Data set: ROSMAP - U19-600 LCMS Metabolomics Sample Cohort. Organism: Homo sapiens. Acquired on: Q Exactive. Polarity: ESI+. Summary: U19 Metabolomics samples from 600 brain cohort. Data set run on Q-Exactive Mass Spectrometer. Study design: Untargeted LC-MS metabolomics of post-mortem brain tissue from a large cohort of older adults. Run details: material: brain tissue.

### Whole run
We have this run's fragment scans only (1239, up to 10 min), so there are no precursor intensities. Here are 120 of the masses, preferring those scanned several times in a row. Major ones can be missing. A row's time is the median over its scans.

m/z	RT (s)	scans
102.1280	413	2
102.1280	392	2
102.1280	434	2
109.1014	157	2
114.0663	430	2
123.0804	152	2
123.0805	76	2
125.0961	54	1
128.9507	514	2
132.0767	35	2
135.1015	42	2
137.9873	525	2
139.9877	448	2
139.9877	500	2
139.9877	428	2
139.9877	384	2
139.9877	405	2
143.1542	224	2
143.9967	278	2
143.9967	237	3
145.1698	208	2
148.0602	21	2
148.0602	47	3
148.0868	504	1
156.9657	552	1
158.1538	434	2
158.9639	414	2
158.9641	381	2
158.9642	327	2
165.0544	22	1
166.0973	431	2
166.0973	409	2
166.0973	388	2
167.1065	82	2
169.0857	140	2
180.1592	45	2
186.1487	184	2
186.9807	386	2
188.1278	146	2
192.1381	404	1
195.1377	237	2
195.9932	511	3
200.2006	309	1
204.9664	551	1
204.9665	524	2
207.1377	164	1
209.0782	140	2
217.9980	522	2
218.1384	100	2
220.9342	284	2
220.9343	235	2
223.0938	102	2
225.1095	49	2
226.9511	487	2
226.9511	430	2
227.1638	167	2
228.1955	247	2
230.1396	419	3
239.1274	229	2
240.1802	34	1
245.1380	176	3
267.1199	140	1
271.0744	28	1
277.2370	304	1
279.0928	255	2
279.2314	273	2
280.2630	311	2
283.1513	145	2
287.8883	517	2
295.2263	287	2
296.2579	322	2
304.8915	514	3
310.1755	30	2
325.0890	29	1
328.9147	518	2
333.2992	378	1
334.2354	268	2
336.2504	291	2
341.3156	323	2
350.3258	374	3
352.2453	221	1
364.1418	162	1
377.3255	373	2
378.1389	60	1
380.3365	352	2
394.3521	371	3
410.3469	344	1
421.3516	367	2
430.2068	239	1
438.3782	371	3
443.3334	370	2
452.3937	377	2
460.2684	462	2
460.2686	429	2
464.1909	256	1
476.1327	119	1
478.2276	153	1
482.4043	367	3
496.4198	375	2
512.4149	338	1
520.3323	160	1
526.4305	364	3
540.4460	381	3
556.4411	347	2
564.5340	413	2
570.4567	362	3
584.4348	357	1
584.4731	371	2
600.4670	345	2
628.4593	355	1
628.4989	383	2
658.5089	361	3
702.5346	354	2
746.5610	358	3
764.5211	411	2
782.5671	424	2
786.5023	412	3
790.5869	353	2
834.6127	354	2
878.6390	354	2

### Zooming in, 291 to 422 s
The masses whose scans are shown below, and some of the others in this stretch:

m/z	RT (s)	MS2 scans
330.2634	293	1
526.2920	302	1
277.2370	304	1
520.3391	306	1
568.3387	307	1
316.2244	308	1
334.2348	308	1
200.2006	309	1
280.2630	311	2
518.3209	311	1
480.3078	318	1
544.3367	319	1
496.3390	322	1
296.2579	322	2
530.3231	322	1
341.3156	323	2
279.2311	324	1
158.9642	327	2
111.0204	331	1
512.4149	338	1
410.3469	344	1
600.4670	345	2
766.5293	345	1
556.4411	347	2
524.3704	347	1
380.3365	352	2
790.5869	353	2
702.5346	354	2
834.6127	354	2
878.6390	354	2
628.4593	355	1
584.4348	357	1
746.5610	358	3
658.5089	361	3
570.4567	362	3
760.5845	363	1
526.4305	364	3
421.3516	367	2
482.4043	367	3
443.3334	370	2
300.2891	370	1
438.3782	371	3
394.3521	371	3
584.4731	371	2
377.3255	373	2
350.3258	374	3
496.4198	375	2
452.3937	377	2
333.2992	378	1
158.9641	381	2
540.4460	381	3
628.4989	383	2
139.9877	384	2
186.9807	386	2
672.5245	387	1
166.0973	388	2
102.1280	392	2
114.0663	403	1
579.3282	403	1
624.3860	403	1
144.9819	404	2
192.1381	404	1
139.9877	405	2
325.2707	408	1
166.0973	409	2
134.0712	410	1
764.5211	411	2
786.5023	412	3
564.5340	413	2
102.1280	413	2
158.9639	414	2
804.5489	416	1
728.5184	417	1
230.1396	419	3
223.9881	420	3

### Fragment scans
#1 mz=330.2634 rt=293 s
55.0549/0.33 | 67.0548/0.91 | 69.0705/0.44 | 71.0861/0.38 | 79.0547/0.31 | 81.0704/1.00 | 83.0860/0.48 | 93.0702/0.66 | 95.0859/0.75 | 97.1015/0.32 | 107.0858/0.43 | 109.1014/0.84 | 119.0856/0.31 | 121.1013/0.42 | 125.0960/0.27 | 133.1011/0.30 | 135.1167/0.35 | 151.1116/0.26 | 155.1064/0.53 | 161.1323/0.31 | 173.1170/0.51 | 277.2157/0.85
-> Likely formula C18H32O4 ([M+NH4]+, ion C18H36NO4+).
Fragment ions: 277.2157: C18H29O2+; 173.1170: C9H17O3+; 161.1323: C12H17+; 155.1064: C9H15O2+; 151.1116: C10H15O+; 135.1167: C10H15+; 133.1011: C10H13+; 125.0960: C8H13O+; 121.1013: C9H13+; 119.0856: C9H11+; 109.1014: C8H13+; 107.0858: C8H11+; 97.1015: C7H13+; 95.0859: C7H11+; 93.0702: C7H9+; 83.0860: C6H11+; 81.0704: C6H9+; 79.0547: C6H7+; 71.0861: C5H11+; 69.0705: C5H9+; 67.0548: C5H7+; 55.0549: C4H7+

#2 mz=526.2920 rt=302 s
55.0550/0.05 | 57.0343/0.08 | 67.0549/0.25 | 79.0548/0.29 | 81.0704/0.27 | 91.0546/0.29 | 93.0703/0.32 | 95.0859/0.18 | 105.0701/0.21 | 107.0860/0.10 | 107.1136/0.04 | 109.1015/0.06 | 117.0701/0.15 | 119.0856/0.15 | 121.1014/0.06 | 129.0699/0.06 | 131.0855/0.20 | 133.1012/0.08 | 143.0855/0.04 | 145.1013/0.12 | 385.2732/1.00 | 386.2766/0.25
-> Lipid: LPE 22:6 (C27H44NO7P, [M+H]+).
Fragment ions: 385.2732: C25H37O3+; 145.1013: C11H13+; 143.0855: C11H11+; 133.1012: C10H13+; 131.0855: C10H11+; 129.0699: C10H9+; 121.1014: C9H13+; 119.0856: C9H11+; 117.0701: C9H9+; 109.1015: C8H13+; 107.0860: C8H11+; 105.0701: C8H9+; 95.0859: C7H11+; 93.0703: C7H9+; 91.0546: C7H7+; 81.0704: C6H9+; 79.0548: C6H7+; 67.0549: C5H7+; 57.0343: C3H5O+; 55.0550: C4H7+

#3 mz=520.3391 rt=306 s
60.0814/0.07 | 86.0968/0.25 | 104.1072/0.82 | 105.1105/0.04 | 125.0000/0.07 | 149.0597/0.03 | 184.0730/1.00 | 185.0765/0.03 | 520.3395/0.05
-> Level 3: LPC 18:2 | C26H50NO7P | [M+H]+. Double-bond position and branching are not determined.
Fragment ions: 520.3395: C26H51NO7P+ (precursor); 184.0730: C5H15NO4P+; 125.0000: C2H6O4P+; 104.1072: C5H14NO+; 86.0968: C5H12N+; 60.0814: C3H10N+

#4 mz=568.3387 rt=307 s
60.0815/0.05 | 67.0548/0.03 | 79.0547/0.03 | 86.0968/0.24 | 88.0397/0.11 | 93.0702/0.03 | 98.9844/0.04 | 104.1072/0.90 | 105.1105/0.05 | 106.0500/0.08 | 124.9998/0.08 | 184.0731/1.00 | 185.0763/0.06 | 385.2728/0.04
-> lysophosphatidylcholine; LPC 22:6; C30H50NO7P; [M+H]+.
Fragment ions: 184.0731: C5H15NO4P+; 124.9998: C2H6O4P+; 106.0500: C3H8NO3+; 104.1072: C5H14NO+; 98.9844: H4O4P+; 88.0397: C3H6NO2+; 86.0968: C5H12N+; 60.0815: C3H10N+

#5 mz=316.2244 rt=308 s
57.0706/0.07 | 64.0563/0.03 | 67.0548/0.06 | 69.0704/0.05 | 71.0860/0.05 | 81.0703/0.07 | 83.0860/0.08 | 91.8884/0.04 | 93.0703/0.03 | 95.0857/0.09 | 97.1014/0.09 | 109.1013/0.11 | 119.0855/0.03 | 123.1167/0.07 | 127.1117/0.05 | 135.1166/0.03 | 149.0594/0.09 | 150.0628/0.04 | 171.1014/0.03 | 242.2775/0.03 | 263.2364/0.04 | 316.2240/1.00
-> Ion formula C18H31NNaO2+; adduct and structure open. Another ion of the same compound would help confirm this.
Fragment ions: 316.2240: C18H31NNaO2+ (precursor); 263.2364: C18H31O+; 171.1014: C10H14NNa+•; 149.0594: C9H9O2+; 135.1166: C10H15+; 127.1117: C8H15O+; 123.1167: C9H15+; 119.0855: C9H11+; 109.1013: C8H13+; 97.1014: C7H13+; 95.0857: C7H11+; 93.0703: C7H9+; 83.0860: C6H11+; 81.0703: C6H9+; 71.0860: C5H11+; 69.0704: C5H9+; 67.0548: C5H7+; 57.0706: C4H9+

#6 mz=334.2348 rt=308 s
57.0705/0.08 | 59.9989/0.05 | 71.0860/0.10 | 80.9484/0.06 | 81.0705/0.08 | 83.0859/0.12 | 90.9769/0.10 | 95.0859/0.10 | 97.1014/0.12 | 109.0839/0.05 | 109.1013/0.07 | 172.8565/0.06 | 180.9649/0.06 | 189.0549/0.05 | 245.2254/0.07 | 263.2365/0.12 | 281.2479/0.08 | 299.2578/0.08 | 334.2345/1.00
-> Ion formula C18H33NNaO3+; adduct and structure open. Another ion of the same compound would help confirm this.
Fragment ions: 334.2345: C18H33NNaO3+ (precursor); 281.2479: C18H33O2+; 263.2365: C18H31O+; 109.1013: C8H13+; 97.1014: C7H13+; 95.0859: C7H11+; 83.0859: C6H11+; 81.0705: C6H9+; 71.0860: C5H11+; 57.0705: C4H9+

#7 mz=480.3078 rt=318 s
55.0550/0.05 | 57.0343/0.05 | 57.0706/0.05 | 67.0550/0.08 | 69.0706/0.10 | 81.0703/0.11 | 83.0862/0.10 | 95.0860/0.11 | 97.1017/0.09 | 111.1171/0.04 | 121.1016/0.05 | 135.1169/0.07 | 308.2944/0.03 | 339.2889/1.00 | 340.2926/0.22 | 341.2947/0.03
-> Lipid: LPE 18:1 (C23H46NO7P, [M+H]+).
Fragment ions: 339.2889: C21H39O3+; 135.1169: C10H15+; 121.1016: C9H13+; 111.1171: C8H15+; 97.1017: C7H13+; 95.0860: C7H11+; 83.0862: C6H11+; 81.0703: C6H9+; 69.0706: C5H9+; 67.0550: C5H7+; 57.0706: C4H9+; 57.0343: C3H5O+; 55.0550: C4H7+

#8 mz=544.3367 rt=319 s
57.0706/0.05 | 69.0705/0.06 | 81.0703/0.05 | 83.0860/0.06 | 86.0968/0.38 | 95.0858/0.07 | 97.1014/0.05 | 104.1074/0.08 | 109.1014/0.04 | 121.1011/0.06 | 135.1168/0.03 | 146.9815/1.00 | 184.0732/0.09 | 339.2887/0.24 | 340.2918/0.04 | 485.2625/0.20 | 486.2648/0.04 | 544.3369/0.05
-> Lipid LPC 18:1 (C26H52NO7P, [M+Na]+); chains and positions are not fixed.
Fragment ions: 544.3369: C26H52NNaO7P+ (precursor); 146.9815: C2H5NaO4P+; 121.1011: C9H13+; 104.1074: C5H14NO+; 97.1014: C7H13+; 95.0858: C7H11+; 86.0968: C5H12N+; 83.0860: C6H11+; 81.0703: C6H9+; 69.0705: C5H9+; 57.0706: C4H9+

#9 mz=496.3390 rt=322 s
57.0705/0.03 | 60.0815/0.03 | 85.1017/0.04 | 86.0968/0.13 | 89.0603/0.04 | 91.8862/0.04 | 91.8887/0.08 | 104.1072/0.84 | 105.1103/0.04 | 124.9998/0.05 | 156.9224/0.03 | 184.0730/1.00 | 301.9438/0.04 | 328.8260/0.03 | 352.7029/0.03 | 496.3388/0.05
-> [M+H]+ of LPC 16:0, C24H50NO7P (rule-based lipid annotation). Branching and the place of the chain on the backbone are not determined.
Fragment ions: 496.3388: C24H51NO7P+ (precursor); 184.0730: C5H15NO4P+; 124.9998: C2H6O4P+; 104.1072: C5H14NO+; 86.0968: C5H12N+; 85.1017: C6H13+

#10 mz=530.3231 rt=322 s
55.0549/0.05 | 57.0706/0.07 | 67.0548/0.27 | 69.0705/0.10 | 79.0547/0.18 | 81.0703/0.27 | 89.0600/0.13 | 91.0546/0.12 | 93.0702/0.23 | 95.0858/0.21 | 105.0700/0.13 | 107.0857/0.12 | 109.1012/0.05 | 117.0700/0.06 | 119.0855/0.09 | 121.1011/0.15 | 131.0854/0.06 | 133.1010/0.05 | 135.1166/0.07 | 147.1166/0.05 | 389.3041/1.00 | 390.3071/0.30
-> lysophosphatidylethanolamine; LPE 22:4; C27H48NO7P; [M+H]+.
Fragment ions: 147.1166: C11H15+; 135.1166: C10H15+; 133.1010: C10H13+; 131.0854: C10H11+; 121.1011: C9H13+; 119.0855: C9H11+; 117.0700: C9H9+; 109.1012: C8H13+; 107.0857: C8H11+; 105.0700: C8H9+; 95.0858: C7H11+; 93.0702: C7H9+; 91.0546: C7H7+; 81.0703: C6H9+; 79.0547: C6H7+; 69.0705: C5H9+; 67.0548: C5H7+; 57.0706: C4H9+; 55.0549: C4H7+

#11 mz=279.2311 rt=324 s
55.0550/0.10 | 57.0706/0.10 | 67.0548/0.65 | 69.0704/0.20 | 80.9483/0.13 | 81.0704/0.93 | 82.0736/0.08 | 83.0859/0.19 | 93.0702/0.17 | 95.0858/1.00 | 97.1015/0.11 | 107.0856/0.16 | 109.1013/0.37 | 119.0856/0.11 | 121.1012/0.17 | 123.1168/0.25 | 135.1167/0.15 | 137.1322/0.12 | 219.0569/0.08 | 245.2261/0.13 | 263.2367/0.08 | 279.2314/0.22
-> Ion formula C18H31O2+; adduct and structure open.
Fragment ions: 279.2314: C18H31O2+ (precursor); 137.1322: C10H17+; 135.1167: C10H15+; 123.1168: C9H15+; 121.1012: C9H13+; 119.0856: C9H11+; 109.1013: C8H13+; 107.0856: C8H11+; 97.1015: C7H13+; 95.0858: C7H11+; 93.0702: C7H9+; 83.0859: C6H11+; 81.0704: C6H9+; 69.0704: C5H9+; 67.0548: C5H7+; 57.0706: C4H9+; 55.0550: C4H7+

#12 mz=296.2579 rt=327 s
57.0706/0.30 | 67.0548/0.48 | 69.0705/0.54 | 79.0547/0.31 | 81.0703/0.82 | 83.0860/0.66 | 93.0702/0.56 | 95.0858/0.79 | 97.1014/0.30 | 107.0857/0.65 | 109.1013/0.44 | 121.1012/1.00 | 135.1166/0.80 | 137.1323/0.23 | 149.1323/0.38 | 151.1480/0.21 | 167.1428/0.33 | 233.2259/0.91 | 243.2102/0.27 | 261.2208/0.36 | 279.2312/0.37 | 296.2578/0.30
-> Ion formula C18H34NO2+; adduct and structure open.
Fragment ions: 296.2578: C18H34NO2+ (precursor); 261.2208: C18H29O+; 243.2102: C18H27+; 233.2259: C17H29+; 167.1428: C11H19O+; 151.1480: C11H19+; 149.1323: C11H17+; 137.1323: C10H17+; 135.1166: C10H15+; 121.1012: C9H13+; 109.1013: C8H13+; 107.0857: C8H11+; 97.1014: C7H13+; 95.0858: C7H11+; 93.0702: C7H9+; 83.0860: C6H11+; 81.0703: C6H9+; 79.0547: C6H7+; 69.0705: C5H9+; 67.0548: C5H7+; 57.0706: C4H9+

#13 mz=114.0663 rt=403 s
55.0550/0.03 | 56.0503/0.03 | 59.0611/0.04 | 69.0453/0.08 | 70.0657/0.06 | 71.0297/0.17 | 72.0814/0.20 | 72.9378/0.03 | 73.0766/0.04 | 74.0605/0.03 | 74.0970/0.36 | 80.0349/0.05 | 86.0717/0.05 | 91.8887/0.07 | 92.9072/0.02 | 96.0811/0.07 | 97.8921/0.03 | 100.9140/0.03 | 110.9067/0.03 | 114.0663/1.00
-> Tentative composition C4H8N3O+. This spectrum alone may not be enough to confirm it.

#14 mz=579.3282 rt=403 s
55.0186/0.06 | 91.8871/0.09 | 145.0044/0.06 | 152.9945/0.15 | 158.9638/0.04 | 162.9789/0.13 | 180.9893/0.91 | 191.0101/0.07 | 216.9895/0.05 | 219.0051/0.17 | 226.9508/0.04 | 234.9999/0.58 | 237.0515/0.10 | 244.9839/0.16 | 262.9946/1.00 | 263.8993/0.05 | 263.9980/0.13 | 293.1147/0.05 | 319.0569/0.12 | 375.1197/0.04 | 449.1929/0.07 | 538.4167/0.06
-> Likely formula C28H51O10P ([M+H]+, ion C28H52O10P+).
Candidates for C28H51O10P [M+H]+, with the chance of each: 18% CCCCOC(=O)CC(C(=O)OCCCC)P(=O)(OCCCC)C(CC(=O)OCCCC)C(=O)OCCCC (in silico); 82% something else
Fragment ions: 449.1929: C20H34O9P+; 293.1147: C12H22O6P+; 262.9946: C8H8O8P+; 234.9999: C7H8O7P+; 219.0051: C7H8O6P+; 216.9895: C7H6O6P+; 191.0101: C6H8O5P+; 180.9893: C4H6O6P+; 162.9789: C4H4O5P+; 152.9945: C3H6O5P+; 145.0044: C5H6O3P+; 55.0186: C3H3O+

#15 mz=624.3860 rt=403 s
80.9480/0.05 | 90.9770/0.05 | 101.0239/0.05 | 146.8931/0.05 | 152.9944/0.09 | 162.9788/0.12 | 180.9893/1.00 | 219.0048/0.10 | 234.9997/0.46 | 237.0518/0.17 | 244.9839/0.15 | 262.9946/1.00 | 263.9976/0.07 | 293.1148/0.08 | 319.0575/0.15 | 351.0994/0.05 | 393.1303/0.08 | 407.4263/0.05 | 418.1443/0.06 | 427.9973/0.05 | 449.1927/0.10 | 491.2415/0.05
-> Tentative composition C30H59NO10P+.
Fragment ions: 407.4263: C28H55O+; 319.0575: C12H16O8P+; 293.1148: C12H22O6P+; 262.9946: C8H8O8P+; 244.9839: C8H6O7P+; 237.0518: C8H14O6P+; 234.9997: C7H8O7P+; 219.0048: C7H8O6P+; 180.9893: C4H6O6P+; 162.9788: C4H4O5P+; 152.9944: C3H6O5P+; 101.0239: C4H5O3+

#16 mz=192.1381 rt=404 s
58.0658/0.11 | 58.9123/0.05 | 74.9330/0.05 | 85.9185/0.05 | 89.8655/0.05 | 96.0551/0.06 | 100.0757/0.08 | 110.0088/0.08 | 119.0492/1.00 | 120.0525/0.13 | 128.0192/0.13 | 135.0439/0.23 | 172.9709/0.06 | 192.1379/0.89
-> [M+H]+ of C12H17NO; probably DEET, CCN(CC)C(=O)c1cccc(C)c1 or a near isomer. Likely class: Benzene and substituted derivatives.
Candidates for C12H17NO [M+H]+, with the chance of each: 44% DEET, CCN(CC)C(=O)c1cccc(C)c1; 4% N,N-diethyl-4-methylbenzamide, CCN(CC)C(=O)c1ccc(C)cc1; 52% something else
Fragment ions: 192.1379: C12H18NO+ (precursor); 119.0492: C8H7O+; 100.0757: C5H10NO+; 58.0658: C3H8N+

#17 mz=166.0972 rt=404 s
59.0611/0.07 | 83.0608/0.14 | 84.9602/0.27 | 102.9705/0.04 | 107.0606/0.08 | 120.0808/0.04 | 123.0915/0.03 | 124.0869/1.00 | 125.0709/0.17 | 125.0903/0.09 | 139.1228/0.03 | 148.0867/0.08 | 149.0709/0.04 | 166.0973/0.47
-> Likely formula C8H11N3O ([M+H]+, ion C8H12N3O+).
Candidates for C8H11N3O [M+H]+, with the chance of each: 8% N-(2,4-diaminophenyl)acetamide, CC(=O)Nc1ccc(N)cc1N; 5% CC(=O)Nc1cnc(C)nc1C (in silico); 3% N-(2,5-dimethylpyrimidin-4-yl)acetamide, CC(=O)Nc1nc(C)ncc1C (in silico); 84% something else
Fragment ions: 166.0973: C8H12N3O+ (precursor); 149.0709: C8H9N2O+; 148.0867: C8H10N3+; 125.0709: C6H9N2O+; 124.0869: C6H10N3+; 107.0606: C6H7N2+; 83.0608: C4H7N2+; 59.0611: C2H7N2+

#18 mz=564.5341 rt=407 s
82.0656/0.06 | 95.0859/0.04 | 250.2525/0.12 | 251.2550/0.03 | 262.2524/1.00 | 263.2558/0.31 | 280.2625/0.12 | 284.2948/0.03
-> Tentatively the lipid Cer 36:2;O2 (C36H69NO3, [M+H]+).
Fragment ions: 262.2524: C18H32N+; 250.2525: C17H32N+; 95.0859: C7H11+; 82.0656: C5H8N+

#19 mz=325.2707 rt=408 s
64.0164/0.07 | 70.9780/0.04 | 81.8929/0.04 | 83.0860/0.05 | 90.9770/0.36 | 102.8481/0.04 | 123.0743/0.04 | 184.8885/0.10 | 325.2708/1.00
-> Tentative composition C18H38NaO3+. Another ion of the same compound would help confirm this.

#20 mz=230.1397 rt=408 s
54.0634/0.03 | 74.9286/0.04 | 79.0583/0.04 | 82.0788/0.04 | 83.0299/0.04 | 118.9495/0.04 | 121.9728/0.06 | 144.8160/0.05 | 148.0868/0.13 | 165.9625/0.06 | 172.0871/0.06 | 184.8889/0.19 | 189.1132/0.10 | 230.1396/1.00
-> Ion formula C12H16N5+; adduct and structure open. This scan alone may not settle the call.

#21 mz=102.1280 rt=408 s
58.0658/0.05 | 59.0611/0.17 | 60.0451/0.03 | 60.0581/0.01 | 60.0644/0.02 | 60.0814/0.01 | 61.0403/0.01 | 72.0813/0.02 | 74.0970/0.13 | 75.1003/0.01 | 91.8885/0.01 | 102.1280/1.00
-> Ion formula C6H16N+; adduct and structure open.

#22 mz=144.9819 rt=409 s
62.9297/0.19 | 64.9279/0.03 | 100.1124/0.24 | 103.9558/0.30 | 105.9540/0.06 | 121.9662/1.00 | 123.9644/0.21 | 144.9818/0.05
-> Reads as inorganic or metal-containing ion.

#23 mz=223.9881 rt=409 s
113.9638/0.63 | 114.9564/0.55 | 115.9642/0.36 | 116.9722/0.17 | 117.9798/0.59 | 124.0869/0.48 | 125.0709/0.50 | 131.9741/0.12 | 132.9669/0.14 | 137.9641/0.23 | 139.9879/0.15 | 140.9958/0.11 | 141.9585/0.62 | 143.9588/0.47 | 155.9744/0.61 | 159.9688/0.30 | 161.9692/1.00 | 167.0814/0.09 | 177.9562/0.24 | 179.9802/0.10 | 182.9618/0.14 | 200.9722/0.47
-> Reads as inorganic or metal-containing ion.

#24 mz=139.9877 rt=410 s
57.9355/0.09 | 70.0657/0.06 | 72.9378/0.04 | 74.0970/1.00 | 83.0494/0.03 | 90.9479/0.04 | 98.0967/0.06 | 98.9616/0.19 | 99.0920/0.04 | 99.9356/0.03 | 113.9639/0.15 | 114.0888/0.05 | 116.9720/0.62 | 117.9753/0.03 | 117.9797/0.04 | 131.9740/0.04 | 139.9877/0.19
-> Reads as inorganic or metal-containing ion.

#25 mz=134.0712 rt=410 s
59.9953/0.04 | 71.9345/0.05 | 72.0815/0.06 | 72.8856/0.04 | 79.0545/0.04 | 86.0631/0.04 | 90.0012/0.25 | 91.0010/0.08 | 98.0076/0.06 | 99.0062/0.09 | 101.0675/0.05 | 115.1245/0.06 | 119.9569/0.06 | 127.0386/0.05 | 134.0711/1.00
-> Tentative composition C7H8N3+. This scan alone may not settle the call.

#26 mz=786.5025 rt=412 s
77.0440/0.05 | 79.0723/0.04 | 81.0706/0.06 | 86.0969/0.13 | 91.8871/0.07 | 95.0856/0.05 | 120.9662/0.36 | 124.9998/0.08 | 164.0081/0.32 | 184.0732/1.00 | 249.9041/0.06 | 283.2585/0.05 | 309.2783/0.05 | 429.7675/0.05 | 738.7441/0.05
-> Tentative composition C43H74NNaO8P+. Likely class: Glycerophospholipids.
Fragment ions: 309.2783: C20H37O2+; 164.0081: C2H8NNaO4P+; 95.0856: C7H11+; 86.0969: C5H12N+; 81.0706: C6H9+

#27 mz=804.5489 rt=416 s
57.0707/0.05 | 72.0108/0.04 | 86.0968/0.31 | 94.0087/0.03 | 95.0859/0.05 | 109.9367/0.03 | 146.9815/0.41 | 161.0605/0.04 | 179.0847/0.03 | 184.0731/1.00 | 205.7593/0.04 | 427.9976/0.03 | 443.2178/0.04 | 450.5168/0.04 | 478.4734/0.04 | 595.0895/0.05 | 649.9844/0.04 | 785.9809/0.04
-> Tentative composition C44H80NNaO8P+.
Fragment ions: 161.0605: C10H9O2+; 146.9815: C2H5NaO4P+; 95.0859: C7H11+; 86.0968: C5H12N+; 57.0707: C4H9+

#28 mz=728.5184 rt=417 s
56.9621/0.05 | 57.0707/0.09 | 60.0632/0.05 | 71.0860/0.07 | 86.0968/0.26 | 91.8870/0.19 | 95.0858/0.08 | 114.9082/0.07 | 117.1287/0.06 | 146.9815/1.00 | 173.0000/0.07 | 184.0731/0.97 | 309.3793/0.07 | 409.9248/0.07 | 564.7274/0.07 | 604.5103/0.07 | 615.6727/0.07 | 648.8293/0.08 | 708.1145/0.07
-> Tentative composition C38H76NNaO8P+.
Fragment ions: 146.9815: C2H5NaO4P+; 95.0858: C7H11+; 86.0968: C5H12N+; 71.0860: C5H11+; 57.0707: C4H9+

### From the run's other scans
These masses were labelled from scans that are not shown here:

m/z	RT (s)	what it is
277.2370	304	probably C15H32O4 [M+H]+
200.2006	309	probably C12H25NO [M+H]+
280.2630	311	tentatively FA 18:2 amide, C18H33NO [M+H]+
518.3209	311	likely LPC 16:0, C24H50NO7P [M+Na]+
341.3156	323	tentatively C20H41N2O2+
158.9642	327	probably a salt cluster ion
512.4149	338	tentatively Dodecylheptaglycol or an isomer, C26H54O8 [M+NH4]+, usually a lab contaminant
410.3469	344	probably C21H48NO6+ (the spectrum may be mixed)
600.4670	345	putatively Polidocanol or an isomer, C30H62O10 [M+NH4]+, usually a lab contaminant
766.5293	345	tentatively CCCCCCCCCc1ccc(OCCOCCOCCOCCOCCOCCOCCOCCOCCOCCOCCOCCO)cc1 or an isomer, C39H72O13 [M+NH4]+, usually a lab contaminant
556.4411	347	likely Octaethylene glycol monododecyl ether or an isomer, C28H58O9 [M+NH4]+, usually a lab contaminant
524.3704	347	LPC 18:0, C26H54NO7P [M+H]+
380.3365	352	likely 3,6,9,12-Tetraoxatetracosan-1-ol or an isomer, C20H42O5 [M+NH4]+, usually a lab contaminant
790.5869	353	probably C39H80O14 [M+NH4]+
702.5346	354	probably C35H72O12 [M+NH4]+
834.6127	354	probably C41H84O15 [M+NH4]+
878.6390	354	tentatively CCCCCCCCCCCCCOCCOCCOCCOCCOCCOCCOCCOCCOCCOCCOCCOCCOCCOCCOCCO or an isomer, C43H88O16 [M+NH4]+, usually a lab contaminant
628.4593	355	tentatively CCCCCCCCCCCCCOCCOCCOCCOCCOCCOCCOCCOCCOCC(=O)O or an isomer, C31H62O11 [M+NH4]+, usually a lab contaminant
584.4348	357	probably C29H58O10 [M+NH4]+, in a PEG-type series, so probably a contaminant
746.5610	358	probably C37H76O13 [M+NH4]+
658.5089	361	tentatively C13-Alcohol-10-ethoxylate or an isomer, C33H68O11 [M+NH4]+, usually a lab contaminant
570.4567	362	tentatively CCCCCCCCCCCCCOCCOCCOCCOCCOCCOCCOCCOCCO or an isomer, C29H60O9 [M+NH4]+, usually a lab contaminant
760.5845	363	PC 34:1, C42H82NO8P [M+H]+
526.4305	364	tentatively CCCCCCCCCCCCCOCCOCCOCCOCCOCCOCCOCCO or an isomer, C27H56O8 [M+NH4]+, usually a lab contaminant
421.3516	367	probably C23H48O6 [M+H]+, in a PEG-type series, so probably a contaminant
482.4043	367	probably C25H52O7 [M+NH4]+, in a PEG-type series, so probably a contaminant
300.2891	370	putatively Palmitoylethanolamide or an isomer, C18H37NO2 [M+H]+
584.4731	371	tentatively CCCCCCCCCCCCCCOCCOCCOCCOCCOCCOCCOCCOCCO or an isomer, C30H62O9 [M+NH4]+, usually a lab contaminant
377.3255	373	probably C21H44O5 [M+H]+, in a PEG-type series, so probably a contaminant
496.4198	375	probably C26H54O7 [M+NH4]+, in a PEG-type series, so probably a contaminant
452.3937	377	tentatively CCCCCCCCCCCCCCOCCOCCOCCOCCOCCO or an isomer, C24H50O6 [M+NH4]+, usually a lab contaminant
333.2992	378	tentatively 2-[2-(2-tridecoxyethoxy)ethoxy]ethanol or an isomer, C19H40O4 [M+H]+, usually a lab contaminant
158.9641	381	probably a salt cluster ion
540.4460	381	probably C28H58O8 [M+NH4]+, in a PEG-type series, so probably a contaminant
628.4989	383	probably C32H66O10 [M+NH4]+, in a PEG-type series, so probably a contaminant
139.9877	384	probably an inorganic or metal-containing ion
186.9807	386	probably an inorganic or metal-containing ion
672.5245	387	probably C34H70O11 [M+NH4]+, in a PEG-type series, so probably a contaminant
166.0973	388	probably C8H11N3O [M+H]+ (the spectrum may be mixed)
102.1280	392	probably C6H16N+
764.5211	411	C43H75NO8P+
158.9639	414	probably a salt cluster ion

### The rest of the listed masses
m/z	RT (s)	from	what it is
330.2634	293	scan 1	probably C18H32O4 [M+NH4]+
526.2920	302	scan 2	LPE 22:6, C27H44NO7P [M+H]+
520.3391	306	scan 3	LPC 18:2, C26H50NO7P [M+H]+
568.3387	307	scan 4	LPC 22:6, C30H50NO7P [M+H]+
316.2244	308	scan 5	probably C18H31NNaO2+
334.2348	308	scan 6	probably C18H33NNaO3+
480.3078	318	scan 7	LPE 18:1, C23H46NO7P [M+H]+
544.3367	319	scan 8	LPC 18:1, C26H52NO7P [M+Na]+
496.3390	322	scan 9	LPC 16:0, C24H50NO7P [M+H]+
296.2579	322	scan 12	C18H34NO2+
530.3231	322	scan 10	LPE 22:4, C27H48NO7P [M+H]+
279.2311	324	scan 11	C18H31O2+
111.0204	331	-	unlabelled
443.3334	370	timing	probably [M+Na]+ of the molecule that gives 421.3516 (C23H48O6), in a PEG-type series, so probably a contaminant
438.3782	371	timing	probably [M+NH4]+ of the molecule that gives 421.3516 (C23H48O6), in a PEG-type series, so probably a contaminant
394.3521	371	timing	probably [M+NH4]+ of the molecule that gives 377.3255 (C21H44O5), in a PEG-type series, so probably a contaminant
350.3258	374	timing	probably [M+NH4]+ of the molecule that gives 333.2992 (tentatively 2-[2-(2-tridecoxyethoxy)ethoxy]ethanol or an isomer), usually a lab contaminant
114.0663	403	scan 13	tentatively C4H8N3O+
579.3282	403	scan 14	probably C28H51O10P [M+H]+
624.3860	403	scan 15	tentatively C30H59NO10P+
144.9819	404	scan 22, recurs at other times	probably an inorganic or metal-containing ion (perhaps background, or a peak's tail)
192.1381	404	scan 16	likely DEET or an isomer, C12H17NO [M+H]+
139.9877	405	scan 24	probably an inorganic or metal-containing ion
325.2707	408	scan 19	tentatively C18H38NaO3+
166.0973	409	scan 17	probably C8H11N3O [M+H]+
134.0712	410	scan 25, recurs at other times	tentatively C7H8N3+ (perhaps background, or a peak's tail)
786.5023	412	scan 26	tentatively C43H74NNaO8P+
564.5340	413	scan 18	tentatively Cer 36:2;O2, C36H69NO3 [M+H]+
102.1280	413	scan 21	probably C6H16N+
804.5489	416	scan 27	tentatively C44H80NNaO8P+
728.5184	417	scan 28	tentatively C38H76NNaO8P+
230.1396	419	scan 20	probably C12H16N5+
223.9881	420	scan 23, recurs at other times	probably an inorganic or metal-containing ion (perhaps background, or a peak's tail)

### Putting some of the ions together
- At 367 s, 3 masses probably come from one molecule, C23H48O6, in a PEG-type series, so probably a contaminant: 421.3516 [M+H]+, 443.3334 [M+Na]+ and 438.3782 [M+NH4]+.
- At 373 s, 2 masses probably come from one molecule, C21H44O5, in a PEG-type series, so probably a contaminant: 377.3255 [M+H]+ and 394.3521 [M+NH4]+.
- At 378 s, 2 masses probably come from one molecule, tentatively 2-[2-(2-tridecoxyethoxy)ethoxy]ethanol or an isomer (C19H40O4), usually a lab contaminant: 333.2992 [M+H]+ and 350.3258 [M+NH4]+.